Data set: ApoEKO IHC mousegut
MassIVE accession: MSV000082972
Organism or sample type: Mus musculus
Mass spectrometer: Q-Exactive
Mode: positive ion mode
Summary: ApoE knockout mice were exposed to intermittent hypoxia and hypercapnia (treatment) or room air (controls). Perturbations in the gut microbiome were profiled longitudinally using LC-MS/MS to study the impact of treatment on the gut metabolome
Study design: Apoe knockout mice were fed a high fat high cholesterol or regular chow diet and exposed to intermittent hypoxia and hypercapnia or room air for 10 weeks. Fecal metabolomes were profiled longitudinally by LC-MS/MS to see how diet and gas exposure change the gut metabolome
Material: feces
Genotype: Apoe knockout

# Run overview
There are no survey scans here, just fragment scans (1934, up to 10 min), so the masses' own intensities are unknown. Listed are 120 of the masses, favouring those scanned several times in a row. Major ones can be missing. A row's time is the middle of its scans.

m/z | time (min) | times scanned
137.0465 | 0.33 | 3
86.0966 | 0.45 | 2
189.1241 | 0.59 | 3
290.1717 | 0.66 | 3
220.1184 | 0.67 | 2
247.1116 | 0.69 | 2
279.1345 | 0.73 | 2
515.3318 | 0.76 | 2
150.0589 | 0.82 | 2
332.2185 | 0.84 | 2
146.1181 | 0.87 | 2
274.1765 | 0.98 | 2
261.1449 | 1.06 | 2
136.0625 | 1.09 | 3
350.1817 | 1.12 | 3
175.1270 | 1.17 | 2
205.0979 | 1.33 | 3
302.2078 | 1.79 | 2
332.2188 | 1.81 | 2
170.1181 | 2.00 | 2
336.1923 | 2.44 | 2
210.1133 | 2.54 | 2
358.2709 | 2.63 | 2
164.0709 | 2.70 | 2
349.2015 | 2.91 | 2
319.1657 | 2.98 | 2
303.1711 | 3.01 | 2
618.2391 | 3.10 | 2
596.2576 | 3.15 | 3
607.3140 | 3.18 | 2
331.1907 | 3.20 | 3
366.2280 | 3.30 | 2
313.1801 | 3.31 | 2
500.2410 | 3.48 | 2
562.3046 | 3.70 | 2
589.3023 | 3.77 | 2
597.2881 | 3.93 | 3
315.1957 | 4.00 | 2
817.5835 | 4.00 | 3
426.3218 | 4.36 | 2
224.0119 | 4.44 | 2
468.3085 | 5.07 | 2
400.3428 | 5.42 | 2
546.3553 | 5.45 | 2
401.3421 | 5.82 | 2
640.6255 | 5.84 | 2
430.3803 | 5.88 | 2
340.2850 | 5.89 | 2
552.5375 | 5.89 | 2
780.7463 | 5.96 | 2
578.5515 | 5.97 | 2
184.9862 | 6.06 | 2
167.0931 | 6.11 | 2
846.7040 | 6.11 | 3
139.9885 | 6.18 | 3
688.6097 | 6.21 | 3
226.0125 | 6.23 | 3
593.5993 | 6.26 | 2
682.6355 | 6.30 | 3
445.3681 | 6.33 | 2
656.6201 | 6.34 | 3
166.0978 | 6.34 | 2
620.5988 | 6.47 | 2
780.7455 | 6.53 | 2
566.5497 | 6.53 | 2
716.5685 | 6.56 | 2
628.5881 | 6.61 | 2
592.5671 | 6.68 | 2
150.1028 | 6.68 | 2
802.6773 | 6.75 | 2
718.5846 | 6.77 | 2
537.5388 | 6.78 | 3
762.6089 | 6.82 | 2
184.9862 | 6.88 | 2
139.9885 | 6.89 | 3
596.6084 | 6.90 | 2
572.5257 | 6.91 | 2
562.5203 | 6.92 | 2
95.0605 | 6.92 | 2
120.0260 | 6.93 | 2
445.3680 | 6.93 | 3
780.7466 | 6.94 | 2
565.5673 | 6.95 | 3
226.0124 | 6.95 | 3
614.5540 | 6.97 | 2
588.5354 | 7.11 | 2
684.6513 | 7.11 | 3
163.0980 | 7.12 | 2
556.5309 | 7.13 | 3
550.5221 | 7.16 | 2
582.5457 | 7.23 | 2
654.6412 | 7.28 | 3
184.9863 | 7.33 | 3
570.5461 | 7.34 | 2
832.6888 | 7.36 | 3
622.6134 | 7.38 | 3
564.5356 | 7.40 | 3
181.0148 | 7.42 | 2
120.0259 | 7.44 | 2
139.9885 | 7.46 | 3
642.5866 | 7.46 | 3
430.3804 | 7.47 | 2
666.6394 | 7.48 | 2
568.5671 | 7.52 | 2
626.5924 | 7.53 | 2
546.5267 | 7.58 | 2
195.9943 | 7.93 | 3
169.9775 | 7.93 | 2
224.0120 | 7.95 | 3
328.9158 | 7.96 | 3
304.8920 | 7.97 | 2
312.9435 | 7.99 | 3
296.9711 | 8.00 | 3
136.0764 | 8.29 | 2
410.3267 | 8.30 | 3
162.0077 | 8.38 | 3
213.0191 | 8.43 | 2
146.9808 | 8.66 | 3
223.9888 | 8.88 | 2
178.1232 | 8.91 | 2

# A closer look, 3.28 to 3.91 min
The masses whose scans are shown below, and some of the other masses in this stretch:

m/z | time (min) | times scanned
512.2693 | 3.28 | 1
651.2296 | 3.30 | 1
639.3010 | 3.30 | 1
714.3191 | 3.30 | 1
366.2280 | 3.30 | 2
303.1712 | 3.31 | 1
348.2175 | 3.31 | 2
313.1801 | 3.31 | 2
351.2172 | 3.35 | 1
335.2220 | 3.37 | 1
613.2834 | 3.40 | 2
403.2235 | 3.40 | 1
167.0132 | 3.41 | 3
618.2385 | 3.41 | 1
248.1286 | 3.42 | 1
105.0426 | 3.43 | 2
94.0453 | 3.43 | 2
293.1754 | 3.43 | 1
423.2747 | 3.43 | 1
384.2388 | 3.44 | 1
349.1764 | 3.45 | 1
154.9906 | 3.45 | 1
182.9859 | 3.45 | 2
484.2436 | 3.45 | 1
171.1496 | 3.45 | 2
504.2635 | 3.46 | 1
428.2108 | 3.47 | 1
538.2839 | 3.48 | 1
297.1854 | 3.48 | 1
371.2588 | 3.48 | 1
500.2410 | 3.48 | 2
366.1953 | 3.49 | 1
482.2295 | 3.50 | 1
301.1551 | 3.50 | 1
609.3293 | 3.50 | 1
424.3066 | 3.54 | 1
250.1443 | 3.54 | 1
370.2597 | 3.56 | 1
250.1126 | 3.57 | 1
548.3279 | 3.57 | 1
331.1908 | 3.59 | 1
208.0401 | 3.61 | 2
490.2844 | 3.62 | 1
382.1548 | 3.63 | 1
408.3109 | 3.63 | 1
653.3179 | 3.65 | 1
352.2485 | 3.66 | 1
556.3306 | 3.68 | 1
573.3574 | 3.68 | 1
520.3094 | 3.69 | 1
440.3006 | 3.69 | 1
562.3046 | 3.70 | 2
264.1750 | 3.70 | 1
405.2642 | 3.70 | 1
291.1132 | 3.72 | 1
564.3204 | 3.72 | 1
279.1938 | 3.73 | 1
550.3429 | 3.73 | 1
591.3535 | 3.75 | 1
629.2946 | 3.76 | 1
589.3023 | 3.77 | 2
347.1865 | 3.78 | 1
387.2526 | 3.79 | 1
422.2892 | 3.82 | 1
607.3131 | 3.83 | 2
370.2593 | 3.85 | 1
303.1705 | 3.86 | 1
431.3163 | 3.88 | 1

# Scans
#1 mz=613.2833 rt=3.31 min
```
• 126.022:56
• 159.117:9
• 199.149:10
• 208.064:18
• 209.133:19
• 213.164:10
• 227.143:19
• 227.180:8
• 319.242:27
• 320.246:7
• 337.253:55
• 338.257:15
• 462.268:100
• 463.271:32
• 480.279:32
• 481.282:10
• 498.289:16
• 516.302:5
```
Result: Composition C26H49N2O10S2+; not identified further. Class: Steroids and steroid derivatives.
Fragment ions: m/z 126.022 C2H8NO3S+ | m/z 159.117 C12H15+ | m/z 199.149 C15H19+ | m/z 208.064 C7H14NO4S+ | m/z 213.164 C16H21+ | m/z 227.143 C16H19O+ | m/z 227.180 C17H23+ | m/z 516.302 C26H46NO7S+ loss of H3NO3S

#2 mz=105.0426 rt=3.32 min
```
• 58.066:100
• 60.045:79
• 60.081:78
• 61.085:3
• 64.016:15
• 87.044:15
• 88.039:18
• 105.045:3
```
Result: Composition C4H6N2Na+; not identified further. Another ion of the same compound would help confirm this.

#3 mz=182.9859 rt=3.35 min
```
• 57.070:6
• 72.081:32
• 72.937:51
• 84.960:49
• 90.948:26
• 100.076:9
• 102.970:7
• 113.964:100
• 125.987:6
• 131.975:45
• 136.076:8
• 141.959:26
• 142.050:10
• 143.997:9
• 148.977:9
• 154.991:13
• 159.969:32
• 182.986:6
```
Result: Likely inorganic or metal-containing ion.

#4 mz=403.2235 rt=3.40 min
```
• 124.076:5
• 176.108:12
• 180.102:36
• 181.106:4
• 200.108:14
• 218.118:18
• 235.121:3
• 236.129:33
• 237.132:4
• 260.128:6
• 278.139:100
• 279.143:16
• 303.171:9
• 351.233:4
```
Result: Likely formula C22H30N2O5 ([M+H]+, ion C22H31N2O5+). Another ion of the same compound would help confirm this.
Fragment ions: m/z 124.076 C7H10NO+ | m/z 176.108 C11H14NO+ | m/z 180.102 C10H14NO2+ | m/z 200.108 C13H14NO+ | m/z 218.118 C13H16NO2+ | m/z 236.129 C13H18NO3+ | m/z 260.128 C15H18NO3+ | m/z 278.139 C15H20NO4+ | m/z 303.171 C17H23N2O3+

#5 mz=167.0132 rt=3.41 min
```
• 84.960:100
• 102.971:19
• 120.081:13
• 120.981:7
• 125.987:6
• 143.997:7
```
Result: Probably not a sample metabolite as such: calcium adduct ion, CaC5H7N2O2+.

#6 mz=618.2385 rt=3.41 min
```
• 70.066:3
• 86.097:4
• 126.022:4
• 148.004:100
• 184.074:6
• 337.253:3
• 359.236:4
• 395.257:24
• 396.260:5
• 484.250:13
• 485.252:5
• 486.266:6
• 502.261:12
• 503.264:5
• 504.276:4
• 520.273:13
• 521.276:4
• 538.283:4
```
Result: Tentatively 3-Sulfocholyltaurine, CC(CCC(=O)NCCS(=O)(=O)O)C1CCC2C3C(O)CC4CC(OS(=O)(=O)O)CCC4(C)C3CC(O)C12C or a related isomer (C26H45NO10S2, [M+Na]+). Class: Steroids and steroid derivatives.
Fragment ions: m/z 86.097 C5H12N+ | m/z 148.004 C2H7NNaO3S+ | m/z 502.261 C25H42O8S+• | m/z 520.273 C26H43NNaO6S+ loss of H2O4S
Ranked candidates for C26H45NO10S2 [M+Na]+: 3-Sulfocholyltaurine, CC(CCC(=O)NCCS(=O)(=O)O)C1CCC2C3C(O)CC4CC(OS(=O)(=O)O)CCC4(C)C3CC(O)C12C (0.14) | CC(CCC(=O)NCCS(=O)(=O)O)C1CCC2C3C(OS(=O)(=O)O)CC4CC(O)CCC4(C)C3CC(O)C12C (0.09) | CC(CCC(=O)NCCS(=O)(=O)O)C1CCC2C3C(OS(=O)(=O)O)C(O)C4CC(O)CCC4(C)C3CCC12C (0.07) | none of these (0.70)

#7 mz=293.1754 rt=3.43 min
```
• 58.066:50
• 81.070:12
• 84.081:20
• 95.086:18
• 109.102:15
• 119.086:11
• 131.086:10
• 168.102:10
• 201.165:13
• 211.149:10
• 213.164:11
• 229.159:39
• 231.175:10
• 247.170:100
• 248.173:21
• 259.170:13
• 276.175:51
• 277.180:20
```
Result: Losses from the precursor: CH2O2 to 247.170, CH2O2 + H2O to 229.159. Small ions: 131.086 C10H11+, 119.086 C9H11+, 109.102 C8H13+, 95.086 C7H11+, 84.081 C5H10N+, 81.070 C6H9+, 58.066 C3H8N+.

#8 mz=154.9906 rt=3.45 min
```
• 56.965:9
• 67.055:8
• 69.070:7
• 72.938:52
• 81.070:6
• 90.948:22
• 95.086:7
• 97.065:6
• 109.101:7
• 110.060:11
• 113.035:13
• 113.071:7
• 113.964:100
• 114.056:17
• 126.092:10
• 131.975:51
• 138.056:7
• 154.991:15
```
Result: Probably not a sample metabolite as such: iron adduct ion, FeC4H7N2O+.

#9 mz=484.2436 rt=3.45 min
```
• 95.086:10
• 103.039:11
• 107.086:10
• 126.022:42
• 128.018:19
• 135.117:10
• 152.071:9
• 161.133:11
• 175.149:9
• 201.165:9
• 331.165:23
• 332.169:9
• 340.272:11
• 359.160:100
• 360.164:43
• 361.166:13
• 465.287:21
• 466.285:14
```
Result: Composition C26H34N3O6+; not identified further. Class: Tetrapyrroles and derivatives. This scan alone may not settle the call.
Fragment ions: m/z 95.086 C7H11+ | m/z 103.039 C4H7O3+ | m/z 107.086 C8H11+ | m/z 135.117 C10H15+ | m/z 152.071 C8H10NO2+ | m/z 161.133 C12H17+ | m/z 175.149 C13H19+ | m/z 201.165 C15H21+ | m/z 331.165 C18H23N2O4+ | m/z 359.160 C19H23N2O5+

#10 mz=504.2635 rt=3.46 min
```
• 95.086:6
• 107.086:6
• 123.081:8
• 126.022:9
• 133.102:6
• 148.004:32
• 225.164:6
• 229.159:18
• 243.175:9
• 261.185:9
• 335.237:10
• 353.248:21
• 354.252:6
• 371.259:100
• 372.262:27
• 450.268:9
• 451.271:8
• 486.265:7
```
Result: Composition C24H42NO8S+; not identified further.

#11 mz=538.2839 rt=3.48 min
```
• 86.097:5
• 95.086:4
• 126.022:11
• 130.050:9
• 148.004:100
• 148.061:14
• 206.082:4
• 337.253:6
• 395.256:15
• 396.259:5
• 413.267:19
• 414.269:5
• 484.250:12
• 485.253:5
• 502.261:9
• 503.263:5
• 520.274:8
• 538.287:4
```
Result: Tentative composition C26H45NNaO7S+. This scan alone may not settle the call.
Fragment ions: m/z 86.097 C5H12N+ | m/z 95.086 C7H11+ | m/z 126.022 C2H8NO3S+ | m/z 130.050 C5H8NO3+ | m/z 148.004 C2H7NNaO3S+ | m/z 148.061 C5H10NO4+ | m/z 337.253 C24H33O+ | m/z 413.267 C24H38NaO4+ | m/z 520.274 C26H43NNaO6S+ loss of H2O | m/z 538.287 C26H45NNaO7S+ (precursor)

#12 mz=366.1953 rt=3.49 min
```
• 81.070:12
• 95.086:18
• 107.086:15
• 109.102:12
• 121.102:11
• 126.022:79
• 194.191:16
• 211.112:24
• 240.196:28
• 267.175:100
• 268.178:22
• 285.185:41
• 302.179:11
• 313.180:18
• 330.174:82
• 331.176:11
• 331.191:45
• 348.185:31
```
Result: Likely formula C16H31NO6S ([M+H]+, ion C16H32NO6S+).
Fragment ions: m/z 81.070 C6H9+ | m/z 95.086 C7H11+ | m/z 107.086 C8H11+ | m/z 109.102 C8H13+ | m/z 121.102 C9H13+ | m/z 126.022 C2H8NO3S+ | m/z 194.191 C13H24N+ | m/z 240.196 C14H26NO2+ | m/z 302.179 C15H28NO3S+ loss of CH2O2 + H2O | m/z 330.174 C16H28NO4S+ loss of 2 H2O | m/z 348.185 C16H30NO5S+ loss of H2O
Ranked candidates for C16H31NO6S [M+H]+: O=C(O)CCCCCCCCCCCCC(=O)NCCS(=O)(=O)O (in silico) (0.18) | none of these (0.82)

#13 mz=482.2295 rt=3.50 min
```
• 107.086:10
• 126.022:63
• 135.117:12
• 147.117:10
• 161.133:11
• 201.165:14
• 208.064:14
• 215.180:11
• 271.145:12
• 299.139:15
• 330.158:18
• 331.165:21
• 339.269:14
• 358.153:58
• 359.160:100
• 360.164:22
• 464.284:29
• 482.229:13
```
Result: Small ions: 161.133 C12H17+, 147.117 C11H15+, 135.117 C10H15+, 107.086 C8H11+.

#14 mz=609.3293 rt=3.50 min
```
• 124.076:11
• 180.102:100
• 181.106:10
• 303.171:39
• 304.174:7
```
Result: Tentative composition C33H45N4O7+. Class: Tetrapyrroles and derivatives.
Fragment ions: m/z 124.076 C7H10NO+ | m/z 180.102 C10H14NO2+ | m/z 303.171 C17H23N2O3+

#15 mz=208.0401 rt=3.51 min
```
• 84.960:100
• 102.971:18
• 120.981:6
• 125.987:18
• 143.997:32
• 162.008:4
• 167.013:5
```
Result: Probably not a sample metabolite as such: calcium adduct ion, CaC7H10N3O2+.

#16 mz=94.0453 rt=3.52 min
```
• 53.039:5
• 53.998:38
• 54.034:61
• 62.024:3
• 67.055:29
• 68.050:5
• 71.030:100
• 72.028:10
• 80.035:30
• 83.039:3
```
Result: Unassigned.

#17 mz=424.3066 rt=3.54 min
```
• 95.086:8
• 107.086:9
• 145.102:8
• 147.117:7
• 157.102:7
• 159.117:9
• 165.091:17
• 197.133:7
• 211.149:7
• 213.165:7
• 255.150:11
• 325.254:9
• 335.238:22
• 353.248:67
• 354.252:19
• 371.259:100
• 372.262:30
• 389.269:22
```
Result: Likely 3-alpha-7-beta-12-keto, CC(CCC(=O)O)C1CCC2C3C(O)CC4CC(O)CCC4(C)C3CC(=O)C12C or a close isomer (C24H38O5, [M+NH4]+). Class: Steroids and steroid derivatives.
Fragment ions: m/z 95.086 C7H11+ | m/z 107.086 C8H11+ | m/z 145.102 C11H13+ | m/z 147.117 C11H15+ | m/z 157.102 C12H13+ | m/z 159.117 C12H15+ | m/z 165.091 C10H13O2+ | m/z 197.133 C15H17+ | m/z 211.149 C16H19+ | m/z 213.165 C16H21+ | m/z 325.254 C23H33O+ | m/z 335.238 C24H31O+ | m/z 353.248 C24H33O2+ | m/z 371.259 C24H35O3+ loss of 2 H2O + NH3 | m/z 389.269 C24H37O4+ loss of H2O + NH3
Ranked candidates for C24H38O5 [M+NH4]+: 3-alpha-7-beta-12-keto, CC(CCC(=O)O)C1CCC2C3C(O)CC4CC(O)CCC4(C)C3CC(=O)C12C (0.46) | CC(CCC(=O)O)C1CCC2C3C(=O)C(O)C4CC(O)CCC4(C)C3CCC12C (0.05) | 3alpha,12beta-Dihydroxy-11-oxo-5beta-cholan-24-oic Acid, CC(CCC(=O)O)C1CCC2C3CCC4CC(O)CCC4(C)C3C(=O)C(O)C12C (0.04) | CC(CCC(=O)O)C1CCC2C3OC(=O)CC4CC(O)CCC4(C)C3CCC12C (0.03) | CC(CCC(=O)O)C1CC(=O)C2C3CCC4CC(O)CCC4(C)C3CC(O)C12C (0.03) | none of these (0.39)

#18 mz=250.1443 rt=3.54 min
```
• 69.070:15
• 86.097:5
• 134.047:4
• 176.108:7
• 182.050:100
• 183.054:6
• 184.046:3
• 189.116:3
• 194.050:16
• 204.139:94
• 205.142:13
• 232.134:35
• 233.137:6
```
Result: Composition C14H20NO3+; not identified further.
Fragment ions: m/z 69.070 C5H9+ | m/z 86.097 C5H12N+ | m/z 176.108 C11H14NO+ loss of C3H6O2 | m/z 204.139 C13H18NO+ loss of CH2O2 | m/z 232.134 C14H18NO2+ loss of H2O

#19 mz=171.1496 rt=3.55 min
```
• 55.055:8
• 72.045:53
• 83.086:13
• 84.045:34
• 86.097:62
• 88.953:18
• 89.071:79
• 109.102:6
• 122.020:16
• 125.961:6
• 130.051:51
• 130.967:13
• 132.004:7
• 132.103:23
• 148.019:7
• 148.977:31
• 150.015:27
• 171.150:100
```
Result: Likely formula C9H18N2O ([M+H]+, ion C9H19N2O+). This scan alone may not settle the call.
Fragment ions: m/z 55.055 C4H7+ | m/z 72.045 C3H6NO+ loss of C6H13N | m/z 83.086 C6H11+ loss of C3H8N2O | m/z 84.045 C4H6NO+ loss of C5H13N | m/z 86.097 C5H12N+ loss of C4H7NO | m/z 89.071 C3H9N2O+ loss of C6H10 | m/z 109.102 C8H13+ loss of CH6N2O | m/z 171.150 C9H19N2O+ (precursor)

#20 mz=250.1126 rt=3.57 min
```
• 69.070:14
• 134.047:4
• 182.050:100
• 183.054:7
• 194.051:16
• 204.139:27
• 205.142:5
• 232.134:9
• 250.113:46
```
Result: Tentatively N-(3-methylbut-2-enyl)-2-methylsulfanyl-7H-purin-6-amine, CSc1nc(NCC=C(C)C)c2[nH]cnc2n1 (C11H15N5S, [M+H]+). Class: Imidazopyrimidines.
Fragment ions: m/z 69.070 C5H9+ | m/z 134.047 C5H4N5+ | m/z 182.050 C6H8N5S+ loss of C5H8 | m/z 194.051 C7H8N5S+ loss of C4H8 | m/z 250.113 C11H16N5S+ (precursor)
Ranked candidates for C11H15N5S [M+H]+: N-(3-methylbut-2-enyl)-2-methylsulfanyl-7H-purin-6-amine, CSc1nc(NCC=C(C)C)c2[nH]cnc2n1 (0.69) | none of these (0.31)

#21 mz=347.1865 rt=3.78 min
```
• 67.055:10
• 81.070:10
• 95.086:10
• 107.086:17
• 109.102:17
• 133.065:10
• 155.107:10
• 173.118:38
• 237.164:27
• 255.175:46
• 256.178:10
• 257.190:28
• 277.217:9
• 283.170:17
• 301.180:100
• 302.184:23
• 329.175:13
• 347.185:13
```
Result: Likely formula C20H26O5 ([M+H]+, ion C20H27O5+).
Fragment ions: m/z 67.055 C5H7+ | m/z 81.070 C6H9+ | m/z 95.086 C7H11+ | m/z 107.086 C8H11+ | m/z 109.102 C8H13+ | m/z 133.065 C9H9O+ | m/z 155.107 C9H15O2+ | m/z 173.118 C9H17O3+ | m/z 237.164 C18H21+ | m/z 255.175 C18H23O+ loss of C2H4O4 | m/z 257.190 C18H25O+ loss of C2H2O4 | m/z 283.170 C19H23O2+ loss of CH2O2 + H2O | m/z 301.180 C19H25O3+ loss of CH2O2 | m/z 329.175 C20H25O4+ loss of H2O | m/z 347.185 C20H27O5+ (precursor)

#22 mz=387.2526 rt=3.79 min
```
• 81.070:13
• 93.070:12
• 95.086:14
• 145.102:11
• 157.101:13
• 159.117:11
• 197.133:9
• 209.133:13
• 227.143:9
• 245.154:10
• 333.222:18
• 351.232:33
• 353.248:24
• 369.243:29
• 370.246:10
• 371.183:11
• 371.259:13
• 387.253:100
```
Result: Composition C24H35O4+; not identified further. Class: Steroids and steroid derivatives.
Fragment ions: m/z 81.070 C6H9+ | m/z 93.070 C7H9+ | m/z 95.086 C7H11+ | m/z 145.102 C11H13+ | m/z 157.101 C12H13+ | m/z 159.117 C12H15+ | m/z 197.133 C15H17+ | m/z 209.133 C16H17+ | m/z 227.143 C16H19O+ | m/z 245.154 C16H21O2+ | m/z 333.222 C24H29O+ loss of 3 H2O | m/z 351.232 C24H31O2+ loss of 2 H2O | m/z 369.243 C24H33O3+ loss of H2O | m/z 387.253 C24H35O4+ (precursor)

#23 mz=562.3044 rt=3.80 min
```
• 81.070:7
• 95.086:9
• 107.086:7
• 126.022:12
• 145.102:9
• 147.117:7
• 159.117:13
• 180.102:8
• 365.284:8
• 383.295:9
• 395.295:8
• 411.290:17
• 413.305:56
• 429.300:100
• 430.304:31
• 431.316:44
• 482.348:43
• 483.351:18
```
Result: Tentative composition C27H48NO9S+. This scan alone may not settle the call.

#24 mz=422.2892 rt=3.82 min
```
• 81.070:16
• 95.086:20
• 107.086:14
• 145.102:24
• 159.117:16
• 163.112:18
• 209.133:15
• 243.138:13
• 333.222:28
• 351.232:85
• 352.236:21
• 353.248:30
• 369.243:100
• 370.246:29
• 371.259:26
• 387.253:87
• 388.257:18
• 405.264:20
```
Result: Tentatively 3a-7,12-diketo-cholanic-acid, CC(CCC(=O)O)C1CCC2C3C(=O)CC4CC(O)CCC4(C)C3CC(=O)C12C or a related isomer (C24H36O5, [M+NH4]+). Class: Steroids and steroid derivatives.
Fragment ions: m/z 81.070 C6H9+ | m/z 95.086 C7H11+ | m/z 107.086 C8H11+ | m/z 145.102 C11H13+ | m/z 159.117 C12H15+ | m/z 163.112 C11H15O+ | m/z 209.133 C16H17+ | m/z 333.222 C24H29O+ | m/z 351.232 C24H31O2+ | m/z 369.243 C24H33O3+ loss of 2 H2O + NH3 | m/z 387.253 C24H35O4+ loss of H2O + NH3 | m/z 405.264 C24H37O5+ loss of NH3
Ranked candidates for C24H36O5 [M+NH4]+: 3a-7,12-diketo-cholanic-acid, CC(CCC(=O)O)C1CCC2C3C(=O)CC4CC(O)CCC4(C)C3CC(=O)C12C (0.26) | 3alpha,12alpha-Dihydroxy-6-oxo-5beta-chol-7-en-24-oic Acid, CC(CCC(=O)O)C1CCC2C3=CC(=O)C4CC(O)CCC4(C)C3CC(O)C21C (0.09) | none of these (0.65)

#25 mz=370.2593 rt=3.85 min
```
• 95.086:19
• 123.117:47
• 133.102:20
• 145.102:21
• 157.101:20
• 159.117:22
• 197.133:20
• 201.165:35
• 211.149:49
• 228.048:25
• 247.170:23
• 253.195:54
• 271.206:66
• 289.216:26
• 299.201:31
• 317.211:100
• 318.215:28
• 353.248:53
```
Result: Likely formula C20H32O5 ([M+NH4]+, ion C20H36NO5+).
Fragment ions: m/z 95.086 C7H11+ | m/z 123.117 C9H15+ | m/z 133.102 C10H13+ | m/z 145.102 C11H13+ | m/z 157.101 C12H13+ | m/z 159.117 C12H15+ | m/z 197.133 C15H17+ | m/z 201.165 C15H21+ | m/z 253.195 C19H25+ | m/z 271.206 C19H27O+ | m/z 289.216 C19H29O2+ | m/z 299.201 C20H27O2+ | m/z 317.211 C20H29O3+ loss of 2 H2O + NH3

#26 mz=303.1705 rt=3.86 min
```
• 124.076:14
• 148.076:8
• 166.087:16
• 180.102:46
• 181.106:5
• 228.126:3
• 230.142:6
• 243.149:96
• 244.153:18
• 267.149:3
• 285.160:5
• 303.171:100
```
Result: Composition C17H23N2O3+; not identified further. Class: Tetrapyrroles and derivatives. Possibly formed in the source.
Fragment ions: m/z 124.076 C7H10NO+ | m/z 148.076 C9H10NO+ | m/z 166.087 C9H12NO2+ | m/z 180.102 C10H14NO2+ | m/z 243.149 C15H19N2O+ loss of C2H4O2 | m/z 285.160 C17H21N2O2+ loss of H2O | m/z 303.171 C17H23N2O3+ (precursor)

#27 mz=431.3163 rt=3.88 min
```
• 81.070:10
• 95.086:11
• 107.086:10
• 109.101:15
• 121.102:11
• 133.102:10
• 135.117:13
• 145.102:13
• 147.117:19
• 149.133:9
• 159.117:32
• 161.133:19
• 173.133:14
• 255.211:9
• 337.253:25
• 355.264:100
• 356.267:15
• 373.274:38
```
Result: Tentatively CC(CCC(=O)OCCCO)C1CCC2C3C(O)C(O)C4CC(O)CCC4(C)C3CCC12C or a related isomer (C27H46O6, [M+H-2H2O]+). Class: Steroids and steroid derivatives.
Fragment ions: m/z 81.070 C6H9+ | m/z 95.086 C7H11+ | m/z 107.086 C8H11+ | m/z 109.101 C8H13+ | m/z 121.102 C9H13+ | m/z 133.102 C10H13+ | m/z 135.117 C10H15+ | m/z 145.102 C11H13+ | m/z 147.117 C11H15+ | m/z 149.133 C11H17+ | m/z 159.117 C12H15+ | m/z 161.133 C12H17+ | m/z 173.133 C13H17+ | m/z 255.211 C19H27+ | m/z 337.253 C24H33O+ | m/z 355.264 C24H35O2+ loss of C3H8O2 | m/z 373.274 C24H37O3+ loss of C3H6O
Ranked candidates for C27H46O6 [M+H-2H2O]+: CC(CCC(=O)OCCCO)C1CCC2C3C(O)C(O)C4CC(O)CCC4(C)C3CCC12C (0.13) | none of these (0.87)

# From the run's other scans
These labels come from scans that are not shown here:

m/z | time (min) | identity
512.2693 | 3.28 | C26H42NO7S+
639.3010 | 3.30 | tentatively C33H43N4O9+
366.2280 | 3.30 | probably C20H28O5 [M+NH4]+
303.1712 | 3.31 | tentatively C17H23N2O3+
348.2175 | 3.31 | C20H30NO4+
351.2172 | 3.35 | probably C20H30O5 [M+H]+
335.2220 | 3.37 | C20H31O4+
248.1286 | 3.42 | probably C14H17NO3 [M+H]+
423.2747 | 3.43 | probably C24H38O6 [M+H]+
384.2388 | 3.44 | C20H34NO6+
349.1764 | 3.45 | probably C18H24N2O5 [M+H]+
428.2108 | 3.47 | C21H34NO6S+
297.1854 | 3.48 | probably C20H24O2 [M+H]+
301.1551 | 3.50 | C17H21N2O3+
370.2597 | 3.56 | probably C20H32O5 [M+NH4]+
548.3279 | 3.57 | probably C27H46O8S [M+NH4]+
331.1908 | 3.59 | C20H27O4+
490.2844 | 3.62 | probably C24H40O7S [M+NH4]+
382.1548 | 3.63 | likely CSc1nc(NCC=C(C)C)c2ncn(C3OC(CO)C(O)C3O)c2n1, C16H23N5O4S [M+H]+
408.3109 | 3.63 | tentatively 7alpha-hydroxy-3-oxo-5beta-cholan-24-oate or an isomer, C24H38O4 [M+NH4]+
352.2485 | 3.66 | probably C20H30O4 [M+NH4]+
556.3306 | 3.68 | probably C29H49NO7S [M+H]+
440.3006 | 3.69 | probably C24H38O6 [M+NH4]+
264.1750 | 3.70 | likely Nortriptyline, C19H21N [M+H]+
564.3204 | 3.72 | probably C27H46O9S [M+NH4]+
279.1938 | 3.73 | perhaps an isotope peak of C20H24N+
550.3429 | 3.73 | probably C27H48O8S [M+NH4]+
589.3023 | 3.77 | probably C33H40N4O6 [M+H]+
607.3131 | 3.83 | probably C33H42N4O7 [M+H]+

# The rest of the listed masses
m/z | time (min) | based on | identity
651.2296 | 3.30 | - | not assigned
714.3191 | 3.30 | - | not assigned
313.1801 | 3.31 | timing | probably [M+H-2H2O]+ of the molecule that gives 366.2280 (C20H28O5)
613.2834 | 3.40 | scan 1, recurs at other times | C26H49N2O10S2+ (perhaps background, or a peak's tail)
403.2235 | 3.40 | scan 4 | probably C22H30N2O5 [M+H]+
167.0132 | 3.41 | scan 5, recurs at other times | probably a calcium adduct ion (perhaps background, or a peak's tail)
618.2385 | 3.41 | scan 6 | tentatively 3-Sulfocholyltaurine or an isomer, C26H45NO10S2 [M+Na]+
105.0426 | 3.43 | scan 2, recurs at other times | probably C4H6N2Na+ (perhaps background, or a peak's tail)
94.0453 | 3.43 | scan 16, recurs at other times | not assigned (perhaps background, or a peak's tail)
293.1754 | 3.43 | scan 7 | not assigned
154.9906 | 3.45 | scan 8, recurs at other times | probably an iron adduct ion (perhaps background, or a peak's tail)
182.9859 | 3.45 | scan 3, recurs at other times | probably an inorganic or metal-containing ion (perhaps background, or a peak's tail)
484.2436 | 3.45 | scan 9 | probably C26H34N3O6+
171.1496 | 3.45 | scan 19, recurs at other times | probably C9H18N2O [M+H]+ (perhaps background, or a peak's tail)
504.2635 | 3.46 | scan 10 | probably C24H42NO8S+
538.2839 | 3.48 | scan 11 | tentatively C26H45NNaO7S+
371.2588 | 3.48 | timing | probably [M+H-2H2O]+ of the molecule that gives 424.3066 (likely 3-alpha-7-beta-12-keto or an isomer)
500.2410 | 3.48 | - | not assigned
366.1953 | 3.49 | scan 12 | probably C16H31NO6S [M+H]+
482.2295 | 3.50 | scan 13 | not assigned
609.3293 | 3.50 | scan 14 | tentatively C33H45N4O7+
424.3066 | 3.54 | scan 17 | likely 3-alpha-7-beta-12-keto or an isomer, C24H38O5 [M+NH4]+
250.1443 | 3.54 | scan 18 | C14H20NO3+
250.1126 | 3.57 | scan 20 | tentatively N-(3-methylbut-2-enyl)-2-methylsulfanyl-7H-purin-6-amine, C11H15N5S [M+H]+
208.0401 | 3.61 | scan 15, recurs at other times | probably a calcium adduct ion (perhaps background, or a peak's tail)
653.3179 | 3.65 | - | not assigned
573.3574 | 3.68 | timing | probably [M+NH4]+ of the molecule that gives 556.3306 (C29H49NO7S)
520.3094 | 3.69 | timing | probably [M+H-2H2O]+ of the molecule that gives 556.3306 (C29H49NO7S)
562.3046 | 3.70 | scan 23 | tentatively C27H48NO9S+
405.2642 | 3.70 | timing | probably [M+H-H2O]+ of the molecule that gives 440.3006 (C24H38O6)
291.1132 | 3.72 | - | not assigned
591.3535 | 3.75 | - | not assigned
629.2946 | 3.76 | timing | probably [M+Na]+ of the molecule that gives 607.3131 (C33H42N4O7)
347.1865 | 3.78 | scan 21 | probably C20H26O5 [M+H]+
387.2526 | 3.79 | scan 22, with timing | probably [M+H-H2O]+ of the molecule that gives 422.2892 (tentatively 3a-7,12-diketo-cholanic-acid or an isomer)
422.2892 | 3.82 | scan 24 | tentatively 3a-7,12-diketo-cholanic-acid or an isomer, C24H36O5 [M+NH4]+
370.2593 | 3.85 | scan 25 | probably C20H32O5 [M+NH4]+
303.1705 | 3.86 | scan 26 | C17H23N2O3+
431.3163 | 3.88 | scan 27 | tentatively CC(CCC(=O)OCCCO)C1CCC2C3C(O)C(O)C4CC(O)CCC4(C)C3CCC12C or an isomer, C27H46O6 [M+H-2H2O]+

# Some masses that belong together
- At 3.30 min, 2 masses probably come from one molecule, C20H28O5: 366.2280 [M+NH4]+ and 313.1801 [M+H-2H2O]+.
- At 3.54 min, 2 masses probably come from one molecule, likely 3-alpha-7-beta-12-keto or an isomer (C24H38O5): 424.3066 [M+NH4]+ and 371.2588 [M+H-2H2O]+.
- At 3.68 min, 3 masses probably come from one molecule, C29H49NO7S: 556.3306 [M+H]+, 573.3574 [M+NH4]+ and 520.3094 [M+H-2H2O]+.
- At 3.69 min, 2 masses probably come from one molecule, C24H38O6: 440.3006 [M+NH4]+ and 405.2642 [M+H-H2O]+.
- At 3.82 min, 2 masses probably come from one molecule, tentatively 3a-7,12-diketo-cholanic-acid or an isomer (C24H36O5): 422.2892 [M+NH4]+ and 387.2526 [M+H-H2O]+.
- At 3.83 min, 2 masses probably come from one molecule, C33H42N4O7: 607.3131 [M+H]+ and 629.2946 [M+Na]+.